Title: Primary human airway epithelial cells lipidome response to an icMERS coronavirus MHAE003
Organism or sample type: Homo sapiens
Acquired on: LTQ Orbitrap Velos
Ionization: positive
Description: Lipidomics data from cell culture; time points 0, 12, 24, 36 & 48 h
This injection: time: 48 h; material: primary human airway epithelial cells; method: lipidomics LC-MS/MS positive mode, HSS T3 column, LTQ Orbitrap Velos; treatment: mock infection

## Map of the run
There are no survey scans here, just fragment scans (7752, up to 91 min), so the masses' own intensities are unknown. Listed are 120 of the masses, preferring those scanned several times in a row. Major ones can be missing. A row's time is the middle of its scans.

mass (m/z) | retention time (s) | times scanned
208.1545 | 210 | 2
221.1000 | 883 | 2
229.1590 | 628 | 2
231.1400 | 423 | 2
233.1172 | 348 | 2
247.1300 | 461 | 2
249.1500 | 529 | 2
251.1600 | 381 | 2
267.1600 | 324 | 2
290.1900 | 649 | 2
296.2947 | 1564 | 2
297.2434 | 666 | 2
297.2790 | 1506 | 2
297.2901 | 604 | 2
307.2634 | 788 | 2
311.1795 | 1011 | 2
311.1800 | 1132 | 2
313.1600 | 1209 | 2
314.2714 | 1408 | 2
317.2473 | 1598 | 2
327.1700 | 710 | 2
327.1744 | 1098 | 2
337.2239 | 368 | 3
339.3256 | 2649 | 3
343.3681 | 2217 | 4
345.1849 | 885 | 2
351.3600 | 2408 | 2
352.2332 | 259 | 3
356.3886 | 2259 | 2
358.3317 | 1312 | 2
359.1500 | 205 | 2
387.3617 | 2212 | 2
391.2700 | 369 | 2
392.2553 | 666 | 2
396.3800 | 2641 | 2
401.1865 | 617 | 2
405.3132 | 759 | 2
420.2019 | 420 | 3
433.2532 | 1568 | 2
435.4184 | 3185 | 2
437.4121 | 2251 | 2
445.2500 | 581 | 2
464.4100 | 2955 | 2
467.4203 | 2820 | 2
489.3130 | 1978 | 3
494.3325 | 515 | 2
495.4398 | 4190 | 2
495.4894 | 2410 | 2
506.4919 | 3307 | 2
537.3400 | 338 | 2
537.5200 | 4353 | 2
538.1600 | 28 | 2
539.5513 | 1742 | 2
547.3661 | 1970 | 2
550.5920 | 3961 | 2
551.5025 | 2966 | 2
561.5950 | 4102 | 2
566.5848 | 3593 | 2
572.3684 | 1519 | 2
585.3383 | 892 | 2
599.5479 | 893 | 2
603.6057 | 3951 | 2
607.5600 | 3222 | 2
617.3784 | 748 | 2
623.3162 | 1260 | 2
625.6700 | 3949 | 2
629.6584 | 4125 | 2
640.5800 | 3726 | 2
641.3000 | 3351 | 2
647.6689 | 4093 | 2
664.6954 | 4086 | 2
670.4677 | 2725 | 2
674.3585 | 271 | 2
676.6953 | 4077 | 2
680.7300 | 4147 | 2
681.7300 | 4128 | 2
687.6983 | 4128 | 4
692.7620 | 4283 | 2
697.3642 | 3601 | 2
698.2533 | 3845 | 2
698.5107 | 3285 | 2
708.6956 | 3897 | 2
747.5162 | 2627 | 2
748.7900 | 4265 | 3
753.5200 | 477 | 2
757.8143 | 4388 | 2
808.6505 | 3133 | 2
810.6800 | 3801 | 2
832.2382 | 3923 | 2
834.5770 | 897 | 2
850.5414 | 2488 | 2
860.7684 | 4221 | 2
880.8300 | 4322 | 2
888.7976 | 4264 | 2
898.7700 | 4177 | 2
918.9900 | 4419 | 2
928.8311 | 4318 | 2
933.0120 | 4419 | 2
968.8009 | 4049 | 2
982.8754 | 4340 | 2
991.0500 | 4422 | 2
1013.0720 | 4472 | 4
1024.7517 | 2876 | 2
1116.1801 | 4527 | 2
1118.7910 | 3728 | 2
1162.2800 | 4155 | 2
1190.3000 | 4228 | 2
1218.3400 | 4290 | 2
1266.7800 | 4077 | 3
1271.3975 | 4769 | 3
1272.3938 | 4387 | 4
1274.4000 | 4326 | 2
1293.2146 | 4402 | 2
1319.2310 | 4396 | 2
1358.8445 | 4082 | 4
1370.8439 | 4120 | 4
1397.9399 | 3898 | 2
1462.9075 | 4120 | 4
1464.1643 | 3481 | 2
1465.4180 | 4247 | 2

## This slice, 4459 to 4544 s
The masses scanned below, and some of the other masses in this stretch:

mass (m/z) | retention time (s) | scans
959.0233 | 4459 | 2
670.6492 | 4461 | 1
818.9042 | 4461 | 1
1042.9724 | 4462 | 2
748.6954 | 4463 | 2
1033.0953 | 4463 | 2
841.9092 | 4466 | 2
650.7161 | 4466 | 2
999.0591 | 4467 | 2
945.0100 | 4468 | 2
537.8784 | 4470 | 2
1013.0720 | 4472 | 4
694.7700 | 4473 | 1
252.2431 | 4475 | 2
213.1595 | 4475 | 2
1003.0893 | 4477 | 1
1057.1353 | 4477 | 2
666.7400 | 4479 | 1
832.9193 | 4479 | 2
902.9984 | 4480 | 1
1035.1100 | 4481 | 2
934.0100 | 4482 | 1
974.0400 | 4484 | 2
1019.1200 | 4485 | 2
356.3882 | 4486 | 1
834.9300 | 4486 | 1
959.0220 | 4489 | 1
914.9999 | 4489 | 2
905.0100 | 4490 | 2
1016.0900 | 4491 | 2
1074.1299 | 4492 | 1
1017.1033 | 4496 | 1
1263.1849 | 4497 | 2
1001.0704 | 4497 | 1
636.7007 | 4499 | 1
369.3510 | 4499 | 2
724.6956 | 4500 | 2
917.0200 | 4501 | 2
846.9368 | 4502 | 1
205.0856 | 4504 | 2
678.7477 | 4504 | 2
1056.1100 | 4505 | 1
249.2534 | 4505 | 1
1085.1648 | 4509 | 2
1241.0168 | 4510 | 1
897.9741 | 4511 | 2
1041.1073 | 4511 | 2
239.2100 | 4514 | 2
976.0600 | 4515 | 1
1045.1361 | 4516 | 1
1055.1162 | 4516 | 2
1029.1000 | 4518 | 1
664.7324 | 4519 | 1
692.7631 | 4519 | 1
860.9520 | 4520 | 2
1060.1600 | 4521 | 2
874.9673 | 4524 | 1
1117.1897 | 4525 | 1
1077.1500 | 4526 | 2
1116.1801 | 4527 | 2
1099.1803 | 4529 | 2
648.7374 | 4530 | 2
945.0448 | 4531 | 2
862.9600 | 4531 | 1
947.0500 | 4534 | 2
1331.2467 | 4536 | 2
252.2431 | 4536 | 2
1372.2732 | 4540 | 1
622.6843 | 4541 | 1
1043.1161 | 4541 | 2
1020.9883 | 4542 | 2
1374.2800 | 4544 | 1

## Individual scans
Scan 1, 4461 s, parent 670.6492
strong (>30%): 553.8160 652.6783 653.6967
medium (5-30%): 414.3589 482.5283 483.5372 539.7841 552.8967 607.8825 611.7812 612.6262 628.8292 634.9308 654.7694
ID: Ion formula probably C45H84NO2+. A better scan would help confirm this.

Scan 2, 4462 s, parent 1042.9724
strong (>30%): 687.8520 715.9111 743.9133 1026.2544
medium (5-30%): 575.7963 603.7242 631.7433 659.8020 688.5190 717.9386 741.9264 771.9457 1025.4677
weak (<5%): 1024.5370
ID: Ion formula probably C67H128NO6+. A better scan would help confirm this.

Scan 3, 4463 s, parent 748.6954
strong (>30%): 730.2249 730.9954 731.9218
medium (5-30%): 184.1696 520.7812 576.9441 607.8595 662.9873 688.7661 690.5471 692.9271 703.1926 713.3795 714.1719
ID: Ion formula probably C51H90NO2+.

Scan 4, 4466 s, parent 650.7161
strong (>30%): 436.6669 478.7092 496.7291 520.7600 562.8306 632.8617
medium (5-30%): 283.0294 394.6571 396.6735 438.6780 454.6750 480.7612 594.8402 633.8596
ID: Ion formula C44H92NO+; adduct and structure open. A better scan would help confirm this.

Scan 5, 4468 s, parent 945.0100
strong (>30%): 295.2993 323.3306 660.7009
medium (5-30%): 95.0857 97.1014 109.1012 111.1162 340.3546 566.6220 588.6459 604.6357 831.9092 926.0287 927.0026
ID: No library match. No confident formula. Mass differences fit H2O to 927.0026. Fragments with one fitting formula: 111.1162 C8H15+, 109.1012 C8H13+, 97.1014 C7H13+, 95.0857 C7H11+.

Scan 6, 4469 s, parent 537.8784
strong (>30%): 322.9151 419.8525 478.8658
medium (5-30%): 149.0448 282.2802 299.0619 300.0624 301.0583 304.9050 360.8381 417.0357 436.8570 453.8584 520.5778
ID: Reads as inorganic or metal-containing ion. Confidence 0.80.

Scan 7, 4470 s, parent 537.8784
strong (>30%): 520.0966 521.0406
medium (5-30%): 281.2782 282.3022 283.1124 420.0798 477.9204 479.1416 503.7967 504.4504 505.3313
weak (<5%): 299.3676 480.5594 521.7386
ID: Reads as inorganic or metal-containing ion. A better scan would help confirm this. Confidence 0.78.

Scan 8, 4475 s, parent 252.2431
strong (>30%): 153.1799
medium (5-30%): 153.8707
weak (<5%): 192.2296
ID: Ion formula C15H30N3+; adduct and structure open. A better scan would help confirm this. Some main peaks are unassigned, so the spectrum may be mixed.

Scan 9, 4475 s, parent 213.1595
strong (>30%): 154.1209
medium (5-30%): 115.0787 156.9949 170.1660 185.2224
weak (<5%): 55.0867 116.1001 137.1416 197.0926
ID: Ion formula C11H21N2O2+; adduct and structure open. A better scan would help confirm this. Some main peaks are unassigned, so the spectrum may be mixed.

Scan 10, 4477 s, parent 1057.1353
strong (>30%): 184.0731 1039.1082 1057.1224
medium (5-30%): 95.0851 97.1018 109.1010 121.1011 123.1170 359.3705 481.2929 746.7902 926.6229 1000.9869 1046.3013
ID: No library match. No confident formula. Fragments with one fitting formula: 123.1170 C9H15+, 121.1011 C9H13+, 109.1010 C8H13+, 97.1018 C7H13+, 95.0851 C7H11+.

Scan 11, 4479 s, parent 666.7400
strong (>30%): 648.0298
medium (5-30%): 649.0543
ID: Reads as inorganic or metal-containing ion. A better scan would help confirm this. Confidence 0.78.

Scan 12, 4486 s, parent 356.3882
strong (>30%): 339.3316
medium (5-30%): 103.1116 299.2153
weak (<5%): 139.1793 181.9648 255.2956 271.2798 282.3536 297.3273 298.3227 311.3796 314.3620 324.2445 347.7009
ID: Ion formula probably C23H50NO+. A better scan would help confirm this. Some main peaks are unassigned, so the spectrum may be mixed.

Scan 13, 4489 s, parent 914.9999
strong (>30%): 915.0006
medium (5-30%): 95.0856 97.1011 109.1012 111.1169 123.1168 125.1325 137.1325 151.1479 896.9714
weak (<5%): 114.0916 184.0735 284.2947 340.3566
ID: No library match. No confident formula. Fragments with one fitting formula: 151.1479 C11H19+, 137.1325 C10H17+, 125.1325 C9H17+, 123.1168 C9H15+, 114.0916 C6H12NO+, 111.1169 C8H15+, 109.1012 C8H13+, 97.1011 C7H13+, 95.0856 C7H11+.

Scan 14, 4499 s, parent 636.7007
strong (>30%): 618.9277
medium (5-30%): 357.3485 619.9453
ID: Ion formula probably C43H90NO+.

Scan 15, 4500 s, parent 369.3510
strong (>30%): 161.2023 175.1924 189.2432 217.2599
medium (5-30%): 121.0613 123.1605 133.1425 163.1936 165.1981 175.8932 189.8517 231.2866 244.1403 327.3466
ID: Ion formula C27H45+; adduct and structure open. A better scan would help confirm this. Some main peaks are unassigned, so the spectrum may be mixed.

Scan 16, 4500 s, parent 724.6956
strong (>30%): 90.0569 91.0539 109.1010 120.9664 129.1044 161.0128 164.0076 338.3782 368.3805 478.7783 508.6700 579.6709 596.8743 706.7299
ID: Ion formula probably C49H90NO2+.

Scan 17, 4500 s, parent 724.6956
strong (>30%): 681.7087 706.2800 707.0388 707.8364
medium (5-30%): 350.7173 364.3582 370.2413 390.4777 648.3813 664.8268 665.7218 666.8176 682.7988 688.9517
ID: Ion formula probably C49H90NO2+. A better scan would help confirm this.

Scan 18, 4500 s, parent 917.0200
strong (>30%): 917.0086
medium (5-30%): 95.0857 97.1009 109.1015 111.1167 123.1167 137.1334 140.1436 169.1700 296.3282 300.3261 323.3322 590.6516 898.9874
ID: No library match. No confident formula. Fragments with one fitting formula: 169.1700 C10H21N2+, 140.1436 C9H18N+, 137.1334 C10H17+, 123.1167 C9H15+, 111.1167 C8H15+, 109.1015 C8H13+, 97.1009 C7H13+, 95.0857 C7H11+.

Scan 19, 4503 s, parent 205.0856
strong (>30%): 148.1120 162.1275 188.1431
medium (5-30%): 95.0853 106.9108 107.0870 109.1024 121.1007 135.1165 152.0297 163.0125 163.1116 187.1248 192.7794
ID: Ion formula probably C12H13O3+. A better scan would help confirm this.

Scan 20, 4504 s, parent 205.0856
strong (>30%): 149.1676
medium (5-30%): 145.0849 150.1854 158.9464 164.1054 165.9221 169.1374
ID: Likely formula C12H12O3 ([M+H]+, ion C12H13O3+). Some main peaks are unassigned, so the spectrum may be mixed.

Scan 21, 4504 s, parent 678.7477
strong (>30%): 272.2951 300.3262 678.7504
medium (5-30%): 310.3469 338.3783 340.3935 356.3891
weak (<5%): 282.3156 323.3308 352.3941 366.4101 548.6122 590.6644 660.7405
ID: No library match. Candidate ion formulas, none certain: C46H96NO+, score 0.86. The first would be C46H95NO as [M+H]+. Assuming C46H96NO+: fragments: 660.7405 C46H94N+, 366.4101 C25H52N+, 356.3891 C23H50NO+, 352.3941 C24H50N+, 340.3935 C23H50N+, 338.3783 C23H48N+, 323.3308 C22H43O+, 310.3469 C21H44N+, 300.3262 C19H42NO+, 282.3156 C19H40N+, 272.2951 C17H38NO+.

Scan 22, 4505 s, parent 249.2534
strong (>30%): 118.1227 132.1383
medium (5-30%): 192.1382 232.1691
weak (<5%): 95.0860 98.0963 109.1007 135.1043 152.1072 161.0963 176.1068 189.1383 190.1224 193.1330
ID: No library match. No confident formula. Fragments with one fitting formula: 132.1383 C7H18NO+, 118.1227 C6H16NO+.

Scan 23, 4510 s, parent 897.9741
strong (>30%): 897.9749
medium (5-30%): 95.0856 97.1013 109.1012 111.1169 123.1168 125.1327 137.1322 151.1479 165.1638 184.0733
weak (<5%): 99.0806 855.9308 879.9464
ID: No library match. No confident formula. Fragments with one fitting formula: 165.1638 C12H21+, 151.1479 C11H19+, 137.1322 C10H17+, 125.1327 C9H17+, 123.1168 C9H15+, 111.1169 C8H15+, 109.1012 C8H13+, 97.1013 C7H13+, 95.0856 C7H11+.

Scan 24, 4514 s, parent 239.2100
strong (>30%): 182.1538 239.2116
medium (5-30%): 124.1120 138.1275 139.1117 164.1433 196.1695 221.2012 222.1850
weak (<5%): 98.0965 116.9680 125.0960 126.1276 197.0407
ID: Likely formula C14H26N2O ([M+H]+, ion C14H27N2O+). Confidence 0.71.
Fragment ions: m/z 98.0965 C6H12N+ (C8H15NO lost); m/z 124.1120 C8H14N+ (C6H13NO lost); m/z 125.0960 C8H13O+ (C6H14N2 lost); m/z 126.1276 C8H16N+ (C6H11NO lost); m/z 138.1275 C9H16N+ (C5H11NO lost); m/z 139.1117 C9H15O+ (C5H12N2 lost); m/z 164.1433 C11H18N+ (C3H9NO lost); m/z 182.1538 C11H20NO+ (C3H7N lost); m/z 196.1695 C12H22NO+ (C2H5N lost); m/z 221.2012 C14H25N2+ (H2O lost); m/z 222.1850 C14H24NO+ (NH3 lost); m/z 239.2116 C14H27N2O+ (precursor)

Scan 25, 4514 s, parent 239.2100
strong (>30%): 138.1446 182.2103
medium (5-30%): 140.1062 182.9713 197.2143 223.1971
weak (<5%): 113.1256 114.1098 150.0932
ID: Ion formula C14H27N2O+; adduct and structure open. A better scan would help confirm this. Some main peaks are unassigned, so the spectrum may be mixed.

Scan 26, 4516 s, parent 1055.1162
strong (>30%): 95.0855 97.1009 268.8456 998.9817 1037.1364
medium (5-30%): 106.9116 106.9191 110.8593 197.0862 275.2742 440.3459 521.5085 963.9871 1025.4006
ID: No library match. No confident formula. Fragments with one fitting formula: 97.1009 C7H13+, 95.0855 C7H11+.

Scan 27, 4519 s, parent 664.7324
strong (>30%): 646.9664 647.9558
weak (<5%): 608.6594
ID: Reads as inorganic or metal-containing ion. A better scan would help confirm this. Confidence 0.76.

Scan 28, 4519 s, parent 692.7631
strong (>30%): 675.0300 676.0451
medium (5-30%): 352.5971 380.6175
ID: Reads as inorganic or metal-containing ion. A better scan would help confirm this. Confidence 0.78.

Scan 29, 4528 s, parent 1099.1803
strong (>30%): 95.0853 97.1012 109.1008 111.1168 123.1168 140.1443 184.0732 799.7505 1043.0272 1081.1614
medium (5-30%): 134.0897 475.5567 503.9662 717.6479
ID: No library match. No confident formula. Fragments with one fitting formula: 140.1443 C9H18N+, 123.1168 C9H15+, 111.1168 C8H15+, 109.1008 C8H13+, 97.1012 C7H13+, 95.0853 C7H11+.

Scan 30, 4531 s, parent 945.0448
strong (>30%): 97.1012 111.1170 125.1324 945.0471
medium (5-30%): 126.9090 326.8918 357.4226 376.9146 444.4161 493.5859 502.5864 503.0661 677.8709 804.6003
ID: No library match. No confident formula. Fragments with one fitting formula: 125.1324 C9H17+, 111.1170 C8H15+, 97.1012 C7H13+.

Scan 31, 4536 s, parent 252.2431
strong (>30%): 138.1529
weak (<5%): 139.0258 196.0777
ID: Ion formula C15H30N3+; adduct and structure open. A better scan would help confirm this. Some main peaks are unassigned, so the spectrum may be mixed.

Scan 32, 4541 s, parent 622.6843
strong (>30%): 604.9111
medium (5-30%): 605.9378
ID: Ion formula probably C42H88NO+.

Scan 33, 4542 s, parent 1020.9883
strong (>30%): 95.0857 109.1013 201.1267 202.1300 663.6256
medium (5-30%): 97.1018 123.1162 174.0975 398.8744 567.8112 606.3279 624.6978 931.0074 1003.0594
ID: Ion formula probably C65H130NO6+.

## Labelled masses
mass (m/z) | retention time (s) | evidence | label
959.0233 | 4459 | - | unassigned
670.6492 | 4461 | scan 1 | tentatively C45H84NO2+
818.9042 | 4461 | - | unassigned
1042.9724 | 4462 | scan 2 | tentatively C67H128NO6+
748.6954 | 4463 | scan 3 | tentatively C51H90NO2+
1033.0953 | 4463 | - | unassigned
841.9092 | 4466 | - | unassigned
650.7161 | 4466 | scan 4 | probably C44H92NO+
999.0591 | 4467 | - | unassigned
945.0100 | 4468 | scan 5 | unassigned
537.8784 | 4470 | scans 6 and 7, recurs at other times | probably an inorganic or metal-containing ion (perhaps background, or a peak's tail)
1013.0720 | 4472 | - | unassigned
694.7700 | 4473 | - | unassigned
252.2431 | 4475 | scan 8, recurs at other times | probably C15H30N3+ (the spectrum may be mixed) (perhaps background, or a peak's tail)
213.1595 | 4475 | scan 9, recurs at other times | probably C11H21N2O2+ (the spectrum may be mixed) (perhaps background, or a peak's tail)
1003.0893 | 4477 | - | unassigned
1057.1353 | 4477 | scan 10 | unassigned
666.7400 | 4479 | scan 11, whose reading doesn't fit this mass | unassigned
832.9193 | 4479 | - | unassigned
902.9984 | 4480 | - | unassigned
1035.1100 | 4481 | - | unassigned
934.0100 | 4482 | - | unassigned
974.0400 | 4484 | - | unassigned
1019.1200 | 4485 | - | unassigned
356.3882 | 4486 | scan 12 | tentatively C23H50NO+ (the spectrum may be mixed)
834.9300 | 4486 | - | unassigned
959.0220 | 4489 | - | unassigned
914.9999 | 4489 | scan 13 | unassigned
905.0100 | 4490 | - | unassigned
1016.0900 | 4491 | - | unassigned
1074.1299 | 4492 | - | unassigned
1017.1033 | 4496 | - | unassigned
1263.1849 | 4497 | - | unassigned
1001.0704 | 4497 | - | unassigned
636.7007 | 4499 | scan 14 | tentatively C43H90NO+
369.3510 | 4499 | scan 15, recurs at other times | probably C27H45+ (the spectrum may be mixed) (perhaps background, or a peak's tail)
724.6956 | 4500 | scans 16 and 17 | tentatively C49H90NO2+
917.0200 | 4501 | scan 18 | unassigned
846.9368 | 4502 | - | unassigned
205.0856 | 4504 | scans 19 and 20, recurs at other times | probably C12H12O3 [M+H]+ (the spectrum may be mixed) (perhaps background, or a peak's tail)
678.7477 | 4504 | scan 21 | unassigned
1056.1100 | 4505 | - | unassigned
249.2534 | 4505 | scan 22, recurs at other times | unassigned (perhaps background, or a peak's tail)
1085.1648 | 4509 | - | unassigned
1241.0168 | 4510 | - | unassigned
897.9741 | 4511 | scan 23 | unassigned
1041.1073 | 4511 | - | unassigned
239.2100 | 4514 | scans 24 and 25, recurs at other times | probably C14H26N2O [M+H]+ (perhaps background, or a peak's tail)
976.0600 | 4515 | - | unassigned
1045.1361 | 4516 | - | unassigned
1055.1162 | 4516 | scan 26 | unassigned
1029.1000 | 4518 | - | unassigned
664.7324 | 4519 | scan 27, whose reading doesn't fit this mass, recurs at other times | unassigned (perhaps background, or a peak's tail)
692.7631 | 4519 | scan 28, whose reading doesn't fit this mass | unassigned
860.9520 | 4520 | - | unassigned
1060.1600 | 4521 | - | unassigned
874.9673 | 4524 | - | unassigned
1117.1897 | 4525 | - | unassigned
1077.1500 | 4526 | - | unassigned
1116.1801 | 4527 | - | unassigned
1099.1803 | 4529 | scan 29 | unassigned
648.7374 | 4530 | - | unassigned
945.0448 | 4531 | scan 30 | unassigned
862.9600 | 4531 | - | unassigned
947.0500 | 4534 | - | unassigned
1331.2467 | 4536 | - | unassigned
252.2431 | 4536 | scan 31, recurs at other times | probably C15H30N3+ (the spectrum may be mixed) (perhaps background, or a peak's tail)
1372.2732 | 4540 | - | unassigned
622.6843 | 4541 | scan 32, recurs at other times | tentatively C42H88NO+ (perhaps background, or a peak's tail)
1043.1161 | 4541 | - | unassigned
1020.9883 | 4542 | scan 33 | tentatively C65H130NO6+
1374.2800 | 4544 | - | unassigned